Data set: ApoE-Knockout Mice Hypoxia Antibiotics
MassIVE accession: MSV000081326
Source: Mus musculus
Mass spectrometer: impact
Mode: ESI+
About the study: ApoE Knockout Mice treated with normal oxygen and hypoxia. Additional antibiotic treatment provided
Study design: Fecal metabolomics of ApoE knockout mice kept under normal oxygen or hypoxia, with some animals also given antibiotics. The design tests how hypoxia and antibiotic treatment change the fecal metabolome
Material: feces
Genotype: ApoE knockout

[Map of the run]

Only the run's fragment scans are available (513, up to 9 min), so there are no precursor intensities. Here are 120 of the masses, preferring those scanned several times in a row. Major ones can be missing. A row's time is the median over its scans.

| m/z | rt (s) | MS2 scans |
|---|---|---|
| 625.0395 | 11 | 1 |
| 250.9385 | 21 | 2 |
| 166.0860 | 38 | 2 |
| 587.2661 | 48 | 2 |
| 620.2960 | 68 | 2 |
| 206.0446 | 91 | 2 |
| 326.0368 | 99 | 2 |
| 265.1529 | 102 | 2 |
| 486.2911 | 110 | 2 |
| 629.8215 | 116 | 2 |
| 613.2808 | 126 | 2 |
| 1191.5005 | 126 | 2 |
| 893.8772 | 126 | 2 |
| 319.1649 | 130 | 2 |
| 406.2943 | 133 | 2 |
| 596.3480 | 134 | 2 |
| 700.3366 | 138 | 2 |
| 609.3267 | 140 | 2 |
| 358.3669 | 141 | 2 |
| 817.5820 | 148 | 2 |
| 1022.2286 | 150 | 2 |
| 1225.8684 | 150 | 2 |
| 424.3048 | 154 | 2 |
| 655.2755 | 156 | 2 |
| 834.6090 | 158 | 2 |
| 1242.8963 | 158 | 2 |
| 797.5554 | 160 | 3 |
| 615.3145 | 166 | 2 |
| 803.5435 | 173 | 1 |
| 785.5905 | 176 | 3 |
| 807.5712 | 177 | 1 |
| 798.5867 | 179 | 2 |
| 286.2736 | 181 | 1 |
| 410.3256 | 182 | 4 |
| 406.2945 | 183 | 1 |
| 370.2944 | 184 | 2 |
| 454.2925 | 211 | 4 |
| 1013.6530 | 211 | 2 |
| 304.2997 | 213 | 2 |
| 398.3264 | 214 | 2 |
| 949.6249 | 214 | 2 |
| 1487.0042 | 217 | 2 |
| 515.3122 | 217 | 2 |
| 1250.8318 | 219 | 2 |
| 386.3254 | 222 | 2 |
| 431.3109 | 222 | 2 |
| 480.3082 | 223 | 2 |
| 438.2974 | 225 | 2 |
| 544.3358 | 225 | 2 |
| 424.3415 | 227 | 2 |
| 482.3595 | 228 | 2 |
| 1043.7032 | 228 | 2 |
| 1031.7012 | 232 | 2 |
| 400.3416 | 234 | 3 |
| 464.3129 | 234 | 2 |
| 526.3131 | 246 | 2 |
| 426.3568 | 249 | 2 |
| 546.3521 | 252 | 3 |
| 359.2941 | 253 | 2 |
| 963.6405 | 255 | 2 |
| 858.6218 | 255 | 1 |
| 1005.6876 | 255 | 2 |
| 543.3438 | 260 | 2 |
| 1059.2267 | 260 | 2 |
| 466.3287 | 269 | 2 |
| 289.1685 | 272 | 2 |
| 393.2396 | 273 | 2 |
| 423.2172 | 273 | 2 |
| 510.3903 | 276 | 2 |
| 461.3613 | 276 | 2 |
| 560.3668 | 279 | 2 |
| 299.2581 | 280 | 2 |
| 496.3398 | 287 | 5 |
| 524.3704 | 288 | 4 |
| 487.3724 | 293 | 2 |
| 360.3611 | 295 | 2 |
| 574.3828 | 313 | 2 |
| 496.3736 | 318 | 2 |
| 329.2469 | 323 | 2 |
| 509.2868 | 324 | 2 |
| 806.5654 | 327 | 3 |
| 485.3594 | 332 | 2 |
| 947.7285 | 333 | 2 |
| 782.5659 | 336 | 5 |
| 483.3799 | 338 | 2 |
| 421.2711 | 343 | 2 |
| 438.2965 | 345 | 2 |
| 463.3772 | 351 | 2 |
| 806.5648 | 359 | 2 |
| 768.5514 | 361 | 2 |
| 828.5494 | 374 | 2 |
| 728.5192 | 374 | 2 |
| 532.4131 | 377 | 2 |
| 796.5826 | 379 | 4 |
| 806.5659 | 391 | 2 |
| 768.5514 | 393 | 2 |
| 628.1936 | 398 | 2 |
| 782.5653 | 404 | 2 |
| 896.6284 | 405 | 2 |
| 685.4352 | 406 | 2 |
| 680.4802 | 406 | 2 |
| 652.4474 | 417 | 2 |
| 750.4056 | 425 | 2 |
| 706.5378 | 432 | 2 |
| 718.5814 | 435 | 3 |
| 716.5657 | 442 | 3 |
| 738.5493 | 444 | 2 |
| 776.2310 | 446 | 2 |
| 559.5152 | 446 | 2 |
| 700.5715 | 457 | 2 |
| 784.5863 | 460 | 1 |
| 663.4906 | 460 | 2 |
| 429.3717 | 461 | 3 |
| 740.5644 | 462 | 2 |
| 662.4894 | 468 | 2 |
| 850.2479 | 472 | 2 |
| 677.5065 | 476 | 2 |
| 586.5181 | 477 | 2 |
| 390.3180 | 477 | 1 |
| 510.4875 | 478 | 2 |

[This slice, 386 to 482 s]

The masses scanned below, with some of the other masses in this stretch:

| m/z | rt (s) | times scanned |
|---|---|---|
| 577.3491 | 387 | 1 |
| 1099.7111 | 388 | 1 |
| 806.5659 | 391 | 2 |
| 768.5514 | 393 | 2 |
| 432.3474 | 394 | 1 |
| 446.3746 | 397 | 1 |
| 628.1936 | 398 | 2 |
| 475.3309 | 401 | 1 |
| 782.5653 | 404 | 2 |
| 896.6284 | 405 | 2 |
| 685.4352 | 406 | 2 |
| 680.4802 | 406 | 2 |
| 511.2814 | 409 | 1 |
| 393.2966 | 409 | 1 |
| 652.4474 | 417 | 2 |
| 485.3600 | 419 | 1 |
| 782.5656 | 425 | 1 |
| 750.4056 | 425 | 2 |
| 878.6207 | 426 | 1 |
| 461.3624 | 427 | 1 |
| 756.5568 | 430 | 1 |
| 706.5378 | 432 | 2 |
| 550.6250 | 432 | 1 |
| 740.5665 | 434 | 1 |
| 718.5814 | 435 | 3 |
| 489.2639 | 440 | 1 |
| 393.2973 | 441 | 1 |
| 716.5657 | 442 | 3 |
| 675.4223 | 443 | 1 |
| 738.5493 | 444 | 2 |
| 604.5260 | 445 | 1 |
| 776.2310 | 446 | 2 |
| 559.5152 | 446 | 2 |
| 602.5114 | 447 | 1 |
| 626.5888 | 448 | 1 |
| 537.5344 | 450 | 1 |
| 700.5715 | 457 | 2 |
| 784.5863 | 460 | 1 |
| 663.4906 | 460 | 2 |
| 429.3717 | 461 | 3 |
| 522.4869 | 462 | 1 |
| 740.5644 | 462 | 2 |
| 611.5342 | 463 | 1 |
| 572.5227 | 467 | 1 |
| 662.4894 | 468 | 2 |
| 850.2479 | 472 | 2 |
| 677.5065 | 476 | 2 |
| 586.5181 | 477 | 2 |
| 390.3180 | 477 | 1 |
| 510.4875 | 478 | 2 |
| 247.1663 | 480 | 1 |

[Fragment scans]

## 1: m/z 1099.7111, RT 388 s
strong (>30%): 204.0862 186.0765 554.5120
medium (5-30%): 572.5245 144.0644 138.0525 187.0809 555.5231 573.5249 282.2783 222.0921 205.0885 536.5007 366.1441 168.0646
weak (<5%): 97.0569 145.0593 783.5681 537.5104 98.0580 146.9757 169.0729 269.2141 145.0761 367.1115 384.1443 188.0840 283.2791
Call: Tentative composition C54H103N2O20+.
Annotated peaks: 144.0644: C6H10NO3+; 145.0593: C5H9N2O3+; 168.0646: C8H10NO3+; 204.0862: C8H14NO5+; 282.2783: C18H36NO+; 783.5681: C43H79N2O10+

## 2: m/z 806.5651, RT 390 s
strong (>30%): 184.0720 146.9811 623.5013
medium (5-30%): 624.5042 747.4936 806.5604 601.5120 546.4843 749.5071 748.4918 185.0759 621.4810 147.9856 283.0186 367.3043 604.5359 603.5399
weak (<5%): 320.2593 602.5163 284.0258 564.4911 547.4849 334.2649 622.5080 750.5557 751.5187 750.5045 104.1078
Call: Ion C46H81NO8P+, likely [M+H]+ of C46H80NO8P; structure open. Likely class: Glycerophospholipids.
Annotated peaks: 184.0720: C5H15NO4P+; 546.4843: C35H64NO3+; 547.4849: C39H63O+; 621.4810: C34H70O7P+; 623.5013: C41H67O4+; 747.4936: C43H72O8P+ (loss of C3H9N); 749.5071: C43H74O8P+ (loss of C3H7N); 750.5045: C42H73NO8P+ (loss of C4H8); 806.5604: C46H81NO8P+ (precursor)

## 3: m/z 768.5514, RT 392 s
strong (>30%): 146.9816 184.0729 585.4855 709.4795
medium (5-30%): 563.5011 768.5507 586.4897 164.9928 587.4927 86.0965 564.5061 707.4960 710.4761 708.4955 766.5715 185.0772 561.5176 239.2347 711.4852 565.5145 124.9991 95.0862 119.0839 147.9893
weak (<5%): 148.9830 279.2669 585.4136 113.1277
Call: Tentative composition C43H79NO8P+.
Annotated peaks: 86.0965: C5H12N+; 124.9991: C2H6O4P+; 184.0729: C5H15NO4P+; 279.2669: C19H35O+; 563.5011: C36H67O4+; 585.4855: C38H65O4+; 707.4960: C41H72O7P+ (loss of C2H7NO); 708.4955: C40H71NO7P+ (loss of C3H8O); 709.4795: C40H70O8P+ (loss of C3H9N); 768.5507: C43H79NO8P+ (precursor)

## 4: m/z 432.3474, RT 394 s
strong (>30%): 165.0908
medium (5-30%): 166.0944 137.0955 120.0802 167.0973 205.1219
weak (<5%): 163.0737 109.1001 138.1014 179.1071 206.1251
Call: Tentative composition C27H46NO3+.
Annotated peaks: 109.1001: C8H13+; 120.0802: C8H10N+; 137.0955: C9H13O+; 163.0737: C10H11O2+; 165.0908: C10H13O2+; 205.1219: C13H17O2+

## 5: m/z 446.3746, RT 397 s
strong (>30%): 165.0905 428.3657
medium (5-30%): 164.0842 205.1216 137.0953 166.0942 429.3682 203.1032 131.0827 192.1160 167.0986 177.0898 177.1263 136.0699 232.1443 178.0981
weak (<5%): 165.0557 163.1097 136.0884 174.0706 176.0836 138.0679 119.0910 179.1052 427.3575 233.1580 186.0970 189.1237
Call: By mass alone: 165.0905 C10H13O2+, 137.0953 C9H13O+. No formula scored well. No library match.

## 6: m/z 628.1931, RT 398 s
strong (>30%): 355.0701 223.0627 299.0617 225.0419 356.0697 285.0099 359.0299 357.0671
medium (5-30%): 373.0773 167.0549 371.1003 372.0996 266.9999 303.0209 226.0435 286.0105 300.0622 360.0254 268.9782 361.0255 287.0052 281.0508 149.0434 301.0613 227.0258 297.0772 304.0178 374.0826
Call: Reads as siloxane background ion.

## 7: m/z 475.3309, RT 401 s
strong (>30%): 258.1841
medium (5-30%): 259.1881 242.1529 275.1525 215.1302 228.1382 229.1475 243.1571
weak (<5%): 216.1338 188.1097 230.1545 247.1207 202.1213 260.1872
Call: Tentative composition C31H43N2O2+. This scan alone may not settle the call.
Annotated peaks: 228.1382: C15H18NO+; 242.1529: C16H20NO+; 258.1841: C17H24NO+; 275.1525: C19H19N2+

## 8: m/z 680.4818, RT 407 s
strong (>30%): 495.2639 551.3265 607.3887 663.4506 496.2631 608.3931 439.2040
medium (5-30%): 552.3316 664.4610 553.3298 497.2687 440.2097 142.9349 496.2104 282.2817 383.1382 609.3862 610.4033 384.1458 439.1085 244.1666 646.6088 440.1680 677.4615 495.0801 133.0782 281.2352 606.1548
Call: Likely Tris(2,4-di-tert-butylphenyl)phosphate, CC(C)(C)c1ccc(OP(=O)(Oc2ccc(C(C)(C)C)cc2C(C)(C)C)Oc2ccc(C(C)(C)C)cc2C(C)(C)C)c(C(C)(C)C)c1 (C42H63O4P, [M+NH4]+). Likely class: Organic phosphoric acids and derivatives.
Annotated peaks: 383.1382: C22H24O4P+; 495.2639: C30H40O4P+; 551.3265: C34H48O4P+; 607.3887: C38H56O4P+ (loss of C4H11N); 663.4506: C42H64O4P+ (loss of NH3); 664.4610: C42H65O4P+•
Chance of each structure for C42H63O4P [M+NH4]+: Tris(2,4-di-tert-butylphenyl)phosphate, CC(C)(C)c1ccc(OP(=O)(Oc2ccc(C(C)(C)C)cc2C(C)(C)C)Oc2ccc(C(C)(C)C)cc2C(C)(C)C)c(C(C)(C)C)c1 (0.77); something else (0.23)

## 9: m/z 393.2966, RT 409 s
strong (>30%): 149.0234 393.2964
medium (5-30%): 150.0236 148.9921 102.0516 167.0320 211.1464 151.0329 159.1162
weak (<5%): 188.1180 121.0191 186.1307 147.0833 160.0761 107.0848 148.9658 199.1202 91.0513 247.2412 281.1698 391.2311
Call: Composition C22H42NaO4+; not identified further. This scan alone may not settle the call.

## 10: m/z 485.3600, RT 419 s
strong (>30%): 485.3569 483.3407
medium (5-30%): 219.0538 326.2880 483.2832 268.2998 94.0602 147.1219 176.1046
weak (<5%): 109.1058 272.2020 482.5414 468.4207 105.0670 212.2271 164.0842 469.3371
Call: Tentative composition C29H50NaO4+. This ion alone may not settle the call.

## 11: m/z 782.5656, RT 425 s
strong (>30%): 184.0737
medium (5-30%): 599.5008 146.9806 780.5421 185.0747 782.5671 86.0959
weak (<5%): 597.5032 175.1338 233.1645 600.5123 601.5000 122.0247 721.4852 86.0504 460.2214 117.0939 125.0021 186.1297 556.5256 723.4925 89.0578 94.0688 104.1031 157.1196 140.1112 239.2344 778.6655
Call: Composition C42H82NNaO8P+; not identified further.

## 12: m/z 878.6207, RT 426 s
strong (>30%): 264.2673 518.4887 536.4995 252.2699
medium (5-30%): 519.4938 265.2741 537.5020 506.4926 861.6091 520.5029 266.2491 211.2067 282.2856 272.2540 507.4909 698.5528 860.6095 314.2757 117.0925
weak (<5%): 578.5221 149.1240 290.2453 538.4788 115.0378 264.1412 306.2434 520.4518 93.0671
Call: A weak lead: Hex2Cer 34:1;O3, C46H87NO14, [M+H]+.

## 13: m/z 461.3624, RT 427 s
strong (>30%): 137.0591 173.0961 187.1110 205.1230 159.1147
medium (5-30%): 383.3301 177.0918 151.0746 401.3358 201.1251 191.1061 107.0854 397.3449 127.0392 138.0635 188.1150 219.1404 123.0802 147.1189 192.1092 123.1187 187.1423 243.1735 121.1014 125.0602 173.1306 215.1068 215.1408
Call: Tentative composition C29H49O4+.
Annotated peaks: 107.0854: C8H11+; 121.1014: C9H13+; 123.0802: C8H11O+; 125.0602: C7H9O2+; 127.0392: C6H7O3+; 137.0591: C8H9O2+; 151.0746: C9H11O2+; 173.0961: C12H13O+; 187.1110: C13H15O+; 191.1061: C12H15O2+; 243.1735: C17H23O+; 383.3301: C27H43O+ (loss of C2H6O3); 397.3449: C28H45O+ (loss of CH2O2 + H2O)

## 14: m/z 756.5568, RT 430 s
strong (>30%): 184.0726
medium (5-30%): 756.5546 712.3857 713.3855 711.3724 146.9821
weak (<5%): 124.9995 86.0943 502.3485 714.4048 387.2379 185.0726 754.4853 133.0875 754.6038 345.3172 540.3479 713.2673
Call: Tentative composition C42H79NO8P+.
Annotated peaks: 124.9995: C2H6O4P+; 184.0726: C5H15NO4P+; 756.5546: C42H79NO8P+ (precursor)

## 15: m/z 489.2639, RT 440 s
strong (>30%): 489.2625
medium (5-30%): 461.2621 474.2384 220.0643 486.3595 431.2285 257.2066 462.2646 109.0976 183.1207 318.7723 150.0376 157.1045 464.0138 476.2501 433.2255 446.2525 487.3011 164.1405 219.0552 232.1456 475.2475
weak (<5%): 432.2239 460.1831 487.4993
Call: Tentative composition C32H33N4O+. This scan alone may not settle the call.

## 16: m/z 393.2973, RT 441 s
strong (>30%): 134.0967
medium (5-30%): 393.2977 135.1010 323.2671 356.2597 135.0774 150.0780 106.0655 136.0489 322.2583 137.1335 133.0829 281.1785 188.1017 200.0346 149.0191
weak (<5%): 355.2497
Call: Composition C22H42NaO4+; not identified further. This scan alone may not settle the call. Some main peaks are unassigned, so the spectrum may be mixed.

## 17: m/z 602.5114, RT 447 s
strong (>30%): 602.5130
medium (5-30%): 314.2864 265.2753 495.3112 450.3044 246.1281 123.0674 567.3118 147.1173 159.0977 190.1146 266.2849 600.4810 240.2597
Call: Tentative composition C38H68NO4+. This scan alone may not settle the call.

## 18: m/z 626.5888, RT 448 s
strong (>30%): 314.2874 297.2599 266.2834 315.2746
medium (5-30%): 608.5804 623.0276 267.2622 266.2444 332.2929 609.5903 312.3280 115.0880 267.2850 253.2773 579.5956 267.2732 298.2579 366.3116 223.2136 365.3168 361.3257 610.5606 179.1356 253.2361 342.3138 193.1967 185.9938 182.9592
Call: No formula scored well. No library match.

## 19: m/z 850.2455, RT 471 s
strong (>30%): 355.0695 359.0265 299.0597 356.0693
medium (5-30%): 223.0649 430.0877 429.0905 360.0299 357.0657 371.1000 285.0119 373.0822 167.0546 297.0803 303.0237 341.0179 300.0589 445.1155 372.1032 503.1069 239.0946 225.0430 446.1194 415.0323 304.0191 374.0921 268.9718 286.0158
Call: Reads as siloxane background ion.

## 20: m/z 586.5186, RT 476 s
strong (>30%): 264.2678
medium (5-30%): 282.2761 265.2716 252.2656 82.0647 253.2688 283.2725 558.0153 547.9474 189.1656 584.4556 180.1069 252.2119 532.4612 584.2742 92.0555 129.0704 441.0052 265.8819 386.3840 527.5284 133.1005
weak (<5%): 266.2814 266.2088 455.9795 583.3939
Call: Probably Cer 38:5;O2, C38H67NO3, as [M+H]+. This scan alone may not settle the call.
Annotated peaks: 82.0647: C5H8N+; 133.1005: C10H13+; 264.2678: C18H34N+

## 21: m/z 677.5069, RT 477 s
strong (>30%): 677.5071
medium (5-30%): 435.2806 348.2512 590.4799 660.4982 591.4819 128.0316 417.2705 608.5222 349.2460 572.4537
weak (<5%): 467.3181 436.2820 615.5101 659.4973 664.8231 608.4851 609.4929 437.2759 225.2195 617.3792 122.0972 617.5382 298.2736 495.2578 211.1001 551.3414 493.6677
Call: Tentative composition C37H70N2NaO7+.

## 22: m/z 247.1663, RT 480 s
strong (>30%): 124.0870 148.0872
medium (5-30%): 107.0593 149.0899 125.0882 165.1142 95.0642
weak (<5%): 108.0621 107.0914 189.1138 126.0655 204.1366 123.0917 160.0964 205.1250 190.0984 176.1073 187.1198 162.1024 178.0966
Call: Tentative composition C12H19N6+. The call may need more than this one scan.
Annotated peaks: 107.0593: C6H7N2+; 124.0870: C6H10N3+; 148.0872: C8H10N3+ (loss of C4H9N3)

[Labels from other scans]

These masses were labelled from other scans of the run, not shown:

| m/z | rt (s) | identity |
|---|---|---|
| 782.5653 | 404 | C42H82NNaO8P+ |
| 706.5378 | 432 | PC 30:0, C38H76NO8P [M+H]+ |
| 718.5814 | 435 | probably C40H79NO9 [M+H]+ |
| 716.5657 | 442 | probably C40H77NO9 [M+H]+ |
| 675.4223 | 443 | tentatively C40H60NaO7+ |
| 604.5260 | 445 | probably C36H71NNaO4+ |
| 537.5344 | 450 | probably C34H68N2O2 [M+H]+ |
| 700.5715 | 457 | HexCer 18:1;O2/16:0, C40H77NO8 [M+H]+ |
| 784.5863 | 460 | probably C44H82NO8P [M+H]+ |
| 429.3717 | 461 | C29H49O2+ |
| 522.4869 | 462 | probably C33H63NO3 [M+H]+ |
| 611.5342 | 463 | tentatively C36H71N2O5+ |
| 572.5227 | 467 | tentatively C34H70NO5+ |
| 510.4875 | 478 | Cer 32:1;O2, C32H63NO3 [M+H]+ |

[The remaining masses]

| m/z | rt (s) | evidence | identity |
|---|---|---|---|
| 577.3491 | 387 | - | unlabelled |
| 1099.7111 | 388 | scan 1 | tentatively C54H103N2O20+ |
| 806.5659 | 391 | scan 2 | probably C46H80NO8P [M+H]+ |
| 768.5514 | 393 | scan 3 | tentatively C43H79NO8P+ |
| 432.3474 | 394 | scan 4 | tentatively C27H46NO3+ |
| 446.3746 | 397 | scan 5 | unlabelled |
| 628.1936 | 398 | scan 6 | probably a siloxane background ion |
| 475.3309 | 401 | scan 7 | tentatively C31H43N2O2+ |
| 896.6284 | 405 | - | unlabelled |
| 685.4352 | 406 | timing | probably [M+Na]+ of the molecule that gives 680.4802 (likely Tris(2,4-di-tert-butylphenyl)phosphate), usually a lab contaminant |
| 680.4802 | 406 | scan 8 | likely Tris(2,4-di-tert-butylphenyl)phosphate, C42H63O4P [M+NH4]+, usually a lab contaminant |
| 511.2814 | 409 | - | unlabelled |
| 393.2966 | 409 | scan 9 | probably C22H42NaO4+ |
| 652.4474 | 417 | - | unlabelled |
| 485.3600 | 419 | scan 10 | tentatively C29H50NaO4+ |
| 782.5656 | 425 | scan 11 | probably C42H82NNaO8P+ |
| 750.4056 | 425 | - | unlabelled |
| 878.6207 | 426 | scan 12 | tentatively Hex2Cer 34:1;O3, C46H87NO14 [M+H]+ |
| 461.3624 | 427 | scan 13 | tentatively C29H49O4+ |
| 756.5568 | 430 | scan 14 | tentatively C42H79NO8P+ |
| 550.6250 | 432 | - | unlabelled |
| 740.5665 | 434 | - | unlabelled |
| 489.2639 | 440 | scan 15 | tentatively C32H33N4O+ |
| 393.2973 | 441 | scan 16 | probably C22H42NaO4+ (the spectrum may be mixed) |
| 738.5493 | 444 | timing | probably [M+Na]+ of the molecule that gives 716.5657 (C40H77NO9) |
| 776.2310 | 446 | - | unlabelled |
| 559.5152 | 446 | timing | probably [M+Na]+ of the molecule that gives 537.5344 (C34H68N2O2) |
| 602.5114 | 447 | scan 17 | tentatively C38H68NO4+ |
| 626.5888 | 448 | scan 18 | unlabelled |
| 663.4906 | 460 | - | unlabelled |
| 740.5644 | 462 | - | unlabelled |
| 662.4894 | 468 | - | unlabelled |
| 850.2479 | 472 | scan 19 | probably a siloxane background ion |
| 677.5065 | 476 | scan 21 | tentatively C37H70N2NaO7+ |
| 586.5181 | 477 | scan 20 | likely Cer 38:5;O2, C38H67NO3 [M+H]+ |
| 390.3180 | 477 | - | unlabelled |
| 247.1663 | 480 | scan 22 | tentatively C12H19N6+ |

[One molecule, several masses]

- At 406 s, 2 masses probably come from one molecule, likely Tris(2,4-di-tert-butylphenyl)phosphate (C42H63O4P), usually a lab contaminant: 680.4802 [M+NH4]+ and 685.4352 [M+Na]+.
- At 442 s, 2 masses probably come from one molecule, C40H77NO9: 716.5657 [M+H]+ and 738.5493 [M+Na]+.
- At 450 s, 2 masses probably come from one molecule, C34H68N2O2: 537.5344 [M+H]+ and 559.5152 [M+Na]+.